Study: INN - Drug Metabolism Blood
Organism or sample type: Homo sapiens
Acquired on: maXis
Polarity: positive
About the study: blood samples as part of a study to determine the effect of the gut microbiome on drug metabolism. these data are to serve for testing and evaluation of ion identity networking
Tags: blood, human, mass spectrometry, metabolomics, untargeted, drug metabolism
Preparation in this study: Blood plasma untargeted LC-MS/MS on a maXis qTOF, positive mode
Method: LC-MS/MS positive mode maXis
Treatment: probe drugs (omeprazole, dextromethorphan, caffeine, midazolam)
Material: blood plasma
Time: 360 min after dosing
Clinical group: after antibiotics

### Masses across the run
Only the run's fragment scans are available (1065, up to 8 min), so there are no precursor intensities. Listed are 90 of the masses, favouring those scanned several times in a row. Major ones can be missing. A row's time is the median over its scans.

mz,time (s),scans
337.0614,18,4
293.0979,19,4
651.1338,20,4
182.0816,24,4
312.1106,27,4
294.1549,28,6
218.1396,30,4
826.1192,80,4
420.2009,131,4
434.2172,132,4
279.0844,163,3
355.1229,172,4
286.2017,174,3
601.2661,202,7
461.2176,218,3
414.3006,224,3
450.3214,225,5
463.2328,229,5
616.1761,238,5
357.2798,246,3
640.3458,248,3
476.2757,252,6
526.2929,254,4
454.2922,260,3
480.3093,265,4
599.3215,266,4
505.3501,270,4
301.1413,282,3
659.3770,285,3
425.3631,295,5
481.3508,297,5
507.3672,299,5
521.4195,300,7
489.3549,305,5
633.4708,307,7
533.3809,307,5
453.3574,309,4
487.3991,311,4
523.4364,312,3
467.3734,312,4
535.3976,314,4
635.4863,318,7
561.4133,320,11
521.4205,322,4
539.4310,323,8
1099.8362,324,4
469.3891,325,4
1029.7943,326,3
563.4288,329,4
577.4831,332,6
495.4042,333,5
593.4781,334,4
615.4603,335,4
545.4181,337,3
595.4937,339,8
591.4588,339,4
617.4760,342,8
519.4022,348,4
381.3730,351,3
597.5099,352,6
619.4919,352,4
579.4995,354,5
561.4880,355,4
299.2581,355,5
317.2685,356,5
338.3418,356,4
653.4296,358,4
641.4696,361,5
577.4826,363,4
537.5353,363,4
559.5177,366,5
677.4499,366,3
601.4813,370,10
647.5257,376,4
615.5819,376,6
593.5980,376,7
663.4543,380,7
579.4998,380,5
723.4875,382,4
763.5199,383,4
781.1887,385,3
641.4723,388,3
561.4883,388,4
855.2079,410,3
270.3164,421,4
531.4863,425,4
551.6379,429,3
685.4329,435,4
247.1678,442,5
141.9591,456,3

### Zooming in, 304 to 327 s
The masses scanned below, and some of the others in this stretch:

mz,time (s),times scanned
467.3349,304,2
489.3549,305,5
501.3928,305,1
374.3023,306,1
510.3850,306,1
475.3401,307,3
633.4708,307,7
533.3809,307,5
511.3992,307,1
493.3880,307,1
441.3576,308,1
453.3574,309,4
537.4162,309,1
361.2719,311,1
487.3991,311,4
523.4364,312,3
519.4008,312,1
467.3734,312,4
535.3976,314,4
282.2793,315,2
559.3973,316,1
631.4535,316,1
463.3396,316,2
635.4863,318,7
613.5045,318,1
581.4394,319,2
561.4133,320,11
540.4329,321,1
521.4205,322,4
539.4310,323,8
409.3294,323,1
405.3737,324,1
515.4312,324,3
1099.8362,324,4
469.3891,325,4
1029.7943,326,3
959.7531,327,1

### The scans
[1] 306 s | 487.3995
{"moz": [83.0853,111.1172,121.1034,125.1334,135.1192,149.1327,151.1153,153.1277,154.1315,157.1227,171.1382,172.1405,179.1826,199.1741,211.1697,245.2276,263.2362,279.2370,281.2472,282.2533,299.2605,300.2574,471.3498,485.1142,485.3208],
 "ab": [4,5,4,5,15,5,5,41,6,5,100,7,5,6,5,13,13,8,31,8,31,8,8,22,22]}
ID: Tentative composition C28H55O6+. Confidence 0.72.
Assigned peaks: 83.0853: C6H11+; 111.1172: C8H15+; 125.1334: C9H17+; 149.1327: C11H17+; 153.1277: C10H17O+; 157.1227: C9H17O2+; 171.1382: C10H19O2+; 211.1697: C13H23O2+; 245.2276: C18H29+; 263.2362: C18H31O+; 281.2472: C18H33O2+; 299.2605: C18H35O3+ (loss of C10H20O3)

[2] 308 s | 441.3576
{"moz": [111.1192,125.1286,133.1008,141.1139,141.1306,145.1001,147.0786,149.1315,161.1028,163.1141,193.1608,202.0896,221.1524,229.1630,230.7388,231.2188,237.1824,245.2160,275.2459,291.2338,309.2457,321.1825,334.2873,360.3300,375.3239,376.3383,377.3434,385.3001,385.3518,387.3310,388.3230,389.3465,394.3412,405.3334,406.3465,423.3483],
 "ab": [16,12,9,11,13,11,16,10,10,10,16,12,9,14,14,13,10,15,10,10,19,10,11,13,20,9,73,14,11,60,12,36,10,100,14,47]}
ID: Tentative composition C26H49O5+. Confidence 0.55.
Assigned peaks: 133.1008: C10H13+; 145.1001: C11H13+; 147.0786: C10H11O+; 149.1315: C11H17+; 193.1608: C13H21O+; 221.1524: C14H21O2+; 237.1824: C15H25O2+; 309.2457: C19H33O3+ (loss of C7H16O2); 375.3239: C25H43O2+; 377.3434: C25H45O2+ (loss of CH2O2 + H2O); 405.3334: C26H45O3+ (loss of 2 H2O); 423.3483: C26H47O4+ (loss of H2O)

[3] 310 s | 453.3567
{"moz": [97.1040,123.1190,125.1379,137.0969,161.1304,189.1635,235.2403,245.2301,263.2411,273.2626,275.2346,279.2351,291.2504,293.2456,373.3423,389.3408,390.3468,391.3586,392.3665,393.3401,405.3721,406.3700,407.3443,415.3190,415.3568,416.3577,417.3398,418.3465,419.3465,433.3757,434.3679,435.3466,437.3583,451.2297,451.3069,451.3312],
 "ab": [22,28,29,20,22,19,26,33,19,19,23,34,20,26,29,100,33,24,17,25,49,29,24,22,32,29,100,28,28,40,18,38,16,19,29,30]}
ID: Tentative composition C27H49O5+. This scan alone may not settle the call.

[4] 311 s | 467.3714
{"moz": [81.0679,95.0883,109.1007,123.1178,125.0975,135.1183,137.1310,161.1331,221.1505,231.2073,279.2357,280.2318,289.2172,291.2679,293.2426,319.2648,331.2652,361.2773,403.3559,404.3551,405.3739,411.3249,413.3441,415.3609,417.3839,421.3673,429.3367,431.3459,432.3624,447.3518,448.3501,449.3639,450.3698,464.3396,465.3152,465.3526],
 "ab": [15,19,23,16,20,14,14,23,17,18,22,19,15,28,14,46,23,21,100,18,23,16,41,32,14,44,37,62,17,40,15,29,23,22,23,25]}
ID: Tentative composition C28H51O5+.

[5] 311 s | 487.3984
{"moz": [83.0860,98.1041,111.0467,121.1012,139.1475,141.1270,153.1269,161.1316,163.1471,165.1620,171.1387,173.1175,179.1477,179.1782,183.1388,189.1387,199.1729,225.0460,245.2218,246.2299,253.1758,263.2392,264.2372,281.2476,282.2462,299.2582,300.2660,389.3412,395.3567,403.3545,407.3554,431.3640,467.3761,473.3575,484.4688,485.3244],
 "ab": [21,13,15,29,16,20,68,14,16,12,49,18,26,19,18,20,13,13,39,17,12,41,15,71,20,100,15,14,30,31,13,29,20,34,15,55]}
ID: Tentative composition C28H55O6+. Confidence 0.55.
Assigned peaks: 83.0860: C6H11+; 121.1012: C9H13+; 139.1475: C10H19+; 141.1270: C9H17O+; 153.1269: C10H17O+; 161.1316: C12H17+; 163.1471: C12H19+; 165.1620: C12H21+; 171.1387: C10H19O2+; 173.1175: C9H17O3+; 179.1782: C13H23+; 183.1388: C11H19O2+; 263.2392: C18H31O+; 281.2476: C18H33O2+; 299.2582: C18H35O3+ (loss of C10H20O3); 389.3412: C26H45O2+; 395.3567: C25H47O3+ (loss of C3H8O3); 403.3545: C27H47O2+; 407.3554: C26H47O3+

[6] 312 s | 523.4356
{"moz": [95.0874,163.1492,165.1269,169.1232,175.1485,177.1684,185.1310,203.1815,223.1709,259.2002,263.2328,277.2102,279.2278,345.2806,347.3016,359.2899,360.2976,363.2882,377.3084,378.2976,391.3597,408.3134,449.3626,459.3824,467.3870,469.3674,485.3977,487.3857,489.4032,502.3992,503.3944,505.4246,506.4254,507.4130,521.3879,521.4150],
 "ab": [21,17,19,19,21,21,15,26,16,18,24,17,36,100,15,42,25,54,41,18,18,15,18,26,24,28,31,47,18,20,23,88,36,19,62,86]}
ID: Neutral losses: H2O to 505.4246. By mass alone: 163.1492 C12H19+, 95.0874 C7H11+.

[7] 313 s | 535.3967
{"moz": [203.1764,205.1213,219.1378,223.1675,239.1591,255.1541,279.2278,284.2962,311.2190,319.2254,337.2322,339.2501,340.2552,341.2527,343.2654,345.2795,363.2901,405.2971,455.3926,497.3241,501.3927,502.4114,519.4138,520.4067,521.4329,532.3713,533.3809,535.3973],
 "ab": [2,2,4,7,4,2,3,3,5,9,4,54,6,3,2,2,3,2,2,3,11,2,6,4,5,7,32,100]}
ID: Tentative composition C32H55O6+. This scan alone may not settle the call. Confidence 0.75.
Assigned peaks: 205.1213: C13H17O2+; 219.1378: C14H19O2+; 223.1675: C14H23O2+; 311.2190: C18H31O4+; 319.2254: C20H31O3+; 339.2501: C20H35O4+ (loss of C12H20O2); 343.2654: C23H35O2+ (loss of C9H20O4); 345.2795: C23H37O2+ (loss of C9H18O4); 363.2901: C23H39O3+ (loss of C9H16O3); 405.2971: C25H41O4+ (loss of C7H14O2); 455.3926: C31H51O2+ (loss of CH4O4); 535.3973: precursor

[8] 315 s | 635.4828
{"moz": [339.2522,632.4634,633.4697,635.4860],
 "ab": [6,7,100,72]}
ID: Tentative composition C36H66NaO7+. The selected precursor is its M+2 isotope peak. Confidence 0.57.

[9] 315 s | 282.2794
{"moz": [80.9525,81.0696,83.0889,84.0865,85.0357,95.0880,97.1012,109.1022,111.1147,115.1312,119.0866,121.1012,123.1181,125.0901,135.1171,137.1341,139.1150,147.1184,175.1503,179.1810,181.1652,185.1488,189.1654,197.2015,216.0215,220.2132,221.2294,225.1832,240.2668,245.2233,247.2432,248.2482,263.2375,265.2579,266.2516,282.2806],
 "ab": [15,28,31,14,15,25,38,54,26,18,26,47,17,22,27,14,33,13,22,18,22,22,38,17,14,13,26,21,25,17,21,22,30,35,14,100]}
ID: The ion is C18H36NO+. Much of the strong signal is not assigned to this ion.

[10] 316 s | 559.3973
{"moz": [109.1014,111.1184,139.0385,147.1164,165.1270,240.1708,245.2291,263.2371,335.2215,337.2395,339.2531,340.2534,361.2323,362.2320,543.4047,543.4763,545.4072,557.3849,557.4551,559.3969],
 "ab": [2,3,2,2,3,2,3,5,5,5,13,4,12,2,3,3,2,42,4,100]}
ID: By mass alone: 111.1184 C8H15+. Ranked ion formulas (unconfirmed): C29H55N2O8+ 0.09.

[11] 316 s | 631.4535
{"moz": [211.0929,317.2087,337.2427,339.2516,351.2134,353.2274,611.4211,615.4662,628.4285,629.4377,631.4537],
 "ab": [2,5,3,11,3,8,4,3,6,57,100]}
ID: Ranked ion formulas (unconfirmed): C36H64NaO7+ 0.14.

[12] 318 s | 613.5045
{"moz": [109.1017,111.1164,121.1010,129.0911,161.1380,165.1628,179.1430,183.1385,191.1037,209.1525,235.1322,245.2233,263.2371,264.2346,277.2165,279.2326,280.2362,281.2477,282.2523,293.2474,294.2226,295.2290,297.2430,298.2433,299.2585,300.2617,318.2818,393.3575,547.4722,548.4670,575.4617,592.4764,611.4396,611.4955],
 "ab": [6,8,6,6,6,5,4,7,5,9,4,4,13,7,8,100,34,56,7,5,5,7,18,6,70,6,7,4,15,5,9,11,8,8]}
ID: Tentative composition C36H69O7+. Confidence 0.53.
Assigned peaks: 109.1017: C8H13+; 111.1164: C8H15+; 121.1010: C9H13+; 129.0911: C7H13O2+; 165.1628: C12H21+; 179.1430: C12H19O+; 183.1385: C11H19O2+; 209.1525: C13H21O2+; 235.1322: C14H19O3+; 263.2371: C18H31O+; 277.2165: C18H29O2+; 279.2326: C18H31O2+; 281.2477: C18H33O2+; 293.2474: C19H33O2+; 295.2290: C18H31O3+; 297.2430: C18H33O3+; 299.2585: C18H35O3+; 547.4722: C35H63O4+

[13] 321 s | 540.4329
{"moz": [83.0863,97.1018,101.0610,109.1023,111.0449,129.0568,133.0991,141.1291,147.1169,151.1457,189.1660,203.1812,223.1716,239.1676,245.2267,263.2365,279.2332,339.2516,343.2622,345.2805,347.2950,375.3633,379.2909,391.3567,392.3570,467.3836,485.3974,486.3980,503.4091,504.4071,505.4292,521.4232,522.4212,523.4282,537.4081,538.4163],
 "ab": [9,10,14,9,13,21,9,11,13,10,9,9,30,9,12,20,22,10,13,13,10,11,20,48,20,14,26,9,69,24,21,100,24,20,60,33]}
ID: Tentative composition C32H59O6+. The selected precursor is its M+1 isotope peak. Confidence 0.55.

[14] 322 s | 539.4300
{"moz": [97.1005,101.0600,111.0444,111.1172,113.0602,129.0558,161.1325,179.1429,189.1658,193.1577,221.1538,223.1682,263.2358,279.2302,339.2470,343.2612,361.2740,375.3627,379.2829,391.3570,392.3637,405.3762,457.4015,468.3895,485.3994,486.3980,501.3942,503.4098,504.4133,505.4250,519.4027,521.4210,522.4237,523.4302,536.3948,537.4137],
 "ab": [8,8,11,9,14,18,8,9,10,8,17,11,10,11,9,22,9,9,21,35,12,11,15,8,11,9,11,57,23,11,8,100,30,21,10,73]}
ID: Likely formula C32H58O6 ([M+H]+, ion C32H59O6+). Confidence 0.71.
Assigned peaks: 97.1005: C7H13+; 101.0600: C5H9O2+; 111.0444: C6H7O2+; 111.1172: C8H15+; 113.0602: C6H9O2+; 129.0558: C6H9O3+; 161.1325: C12H17+; 179.1429: C12H19O+; 189.1658: C14H21+; 193.1577: C13H21O+; 221.1538: C14H21O2+; 223.1682: C14H23O2+; 263.2358: C18H31O+; 279.2302: C18H31O2+; 375.3627: C26H47O+ (loss of C6H12O5); 379.2829: C23H39O4+ (loss of C9H20O2); 391.3570: C26H47O2+ (loss of C6H12O4); 405.3762: C27H49O2+ (loss of C5H10O4); 457.4015: C31H53O2+; 485.3994: C32H53O3+ (loss of 3 H2O); 503.4098: C32H55O4+ (loss of 2 H2O); 521.4210: C32H57O5+ (loss of H2O)

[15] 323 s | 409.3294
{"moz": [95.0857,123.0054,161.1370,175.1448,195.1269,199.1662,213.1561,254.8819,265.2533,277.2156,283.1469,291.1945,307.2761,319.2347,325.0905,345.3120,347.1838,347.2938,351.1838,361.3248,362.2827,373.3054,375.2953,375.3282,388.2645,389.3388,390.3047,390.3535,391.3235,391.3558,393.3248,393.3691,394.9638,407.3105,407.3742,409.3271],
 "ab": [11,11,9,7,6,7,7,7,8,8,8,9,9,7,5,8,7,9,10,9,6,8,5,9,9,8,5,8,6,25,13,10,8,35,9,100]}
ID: Neutral losses: 2 H2O to 373.3054, CH4S to 361.3248, CH2O2 + H2O to 345.3120.

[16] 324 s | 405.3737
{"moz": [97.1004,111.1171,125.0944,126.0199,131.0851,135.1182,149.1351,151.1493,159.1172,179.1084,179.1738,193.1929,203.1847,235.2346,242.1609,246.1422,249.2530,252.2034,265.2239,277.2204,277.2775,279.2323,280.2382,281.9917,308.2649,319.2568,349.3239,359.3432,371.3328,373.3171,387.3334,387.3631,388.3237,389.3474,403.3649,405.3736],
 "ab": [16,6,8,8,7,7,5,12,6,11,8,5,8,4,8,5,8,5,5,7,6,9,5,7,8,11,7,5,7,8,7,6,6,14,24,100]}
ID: Neutral losses: H2O to 387.3631. By mass alone: 151.1493 C11H19+, 135.1182 C10H15+, 111.1171 C8H15+, 97.1004 C7H13+.

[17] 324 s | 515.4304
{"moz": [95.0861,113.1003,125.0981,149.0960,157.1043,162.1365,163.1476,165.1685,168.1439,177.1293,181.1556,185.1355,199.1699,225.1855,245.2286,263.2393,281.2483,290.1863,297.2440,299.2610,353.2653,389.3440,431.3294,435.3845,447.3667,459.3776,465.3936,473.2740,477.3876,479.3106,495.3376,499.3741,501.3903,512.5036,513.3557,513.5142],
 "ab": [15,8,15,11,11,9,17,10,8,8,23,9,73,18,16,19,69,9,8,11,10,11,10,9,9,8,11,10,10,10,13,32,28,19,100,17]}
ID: The ion is C30H59O6+. This scan alone may not settle the call.

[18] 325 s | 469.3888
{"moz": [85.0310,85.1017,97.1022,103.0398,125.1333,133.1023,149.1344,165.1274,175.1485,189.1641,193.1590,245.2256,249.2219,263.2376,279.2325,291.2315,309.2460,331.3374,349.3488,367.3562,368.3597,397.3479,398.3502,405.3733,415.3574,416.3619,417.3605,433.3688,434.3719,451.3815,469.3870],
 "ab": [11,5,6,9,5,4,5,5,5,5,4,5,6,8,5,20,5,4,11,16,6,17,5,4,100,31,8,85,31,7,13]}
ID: Tentative composition C28H53O5+. Confidence 0.74.
Assigned peaks: 85.1017: C6H13+; 97.1022: C7H13+; 103.0398: C4H7O3+; 125.1333: C9H17+; 133.1023: C10H13+; 165.1274: C11H17O+; 175.1485: C13H19+; 189.1641: C14H21+; 193.1590: C13H21O+; 245.2256: C18H29+; 249.2219: C17H29O+; 263.2376: C18H31O+; 279.2325: C18H31O2+ (loss of C10H22O3); 309.2460: C19H33O3+ (loss of C9H20O2); 331.3374: C24H43+ (loss of C4H10O5); 349.3488: C24H45O+ (loss of C4H8O4); 367.3562: C24H47O2+ (loss of C4H6O3); 397.3479: C28H45O+; 405.3733: C27H49O2+ (loss of CH2O2 + H2O); 415.3574: C28H47O2+ (loss of 3 H2O); 433.3688: C28H49O3+ (loss of 2 H2O); 451.3815: C28H51O4+ (loss of H2O); 469.3870: precursor

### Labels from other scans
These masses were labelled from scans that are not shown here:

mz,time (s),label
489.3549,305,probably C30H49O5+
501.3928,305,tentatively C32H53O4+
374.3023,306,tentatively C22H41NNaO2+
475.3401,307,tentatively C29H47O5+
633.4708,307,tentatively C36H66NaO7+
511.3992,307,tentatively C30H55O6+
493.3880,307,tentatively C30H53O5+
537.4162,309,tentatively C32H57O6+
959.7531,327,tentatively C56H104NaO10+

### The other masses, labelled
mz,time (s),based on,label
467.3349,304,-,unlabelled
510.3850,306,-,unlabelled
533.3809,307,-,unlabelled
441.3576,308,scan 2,tentatively C26H49O5+
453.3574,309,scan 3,tentatively C27H49O5+
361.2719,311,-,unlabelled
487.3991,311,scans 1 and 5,tentatively C28H55O6+
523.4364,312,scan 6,unlabelled
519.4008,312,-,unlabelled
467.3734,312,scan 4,tentatively C28H51O5+
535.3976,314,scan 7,tentatively C32H55O6+
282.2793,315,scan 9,probably C18H36NO+ (the spectrum may be mixed)
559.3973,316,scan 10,unlabelled
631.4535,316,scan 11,unlabelled
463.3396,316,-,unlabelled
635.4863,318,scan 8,perhaps an isotope peak of C36H66NaO7+
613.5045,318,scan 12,tentatively C36H69O7+
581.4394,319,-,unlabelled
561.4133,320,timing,probably [M+Na]+ of the molecule that gives 539.4310 (C32H58O6)
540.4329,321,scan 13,perhaps an isotope peak of C32H59O6+
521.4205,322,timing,probably [M+H-H2O]+ of the molecule that gives 539.4310 (C32H58O6)
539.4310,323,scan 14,probably C32H58O6 [M+H]+
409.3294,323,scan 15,unlabelled
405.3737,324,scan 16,unlabelled
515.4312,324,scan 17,probably C30H59O6+
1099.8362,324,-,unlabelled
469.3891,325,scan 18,tentatively C28H53O5+
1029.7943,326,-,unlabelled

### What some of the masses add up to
- At 323 s, 3 masses probably come from one molecule, C32H58O6: 539.4310 [M+H]+, 561.4133 [M+Na]+ and 521.4205 [M+H-H2O]+.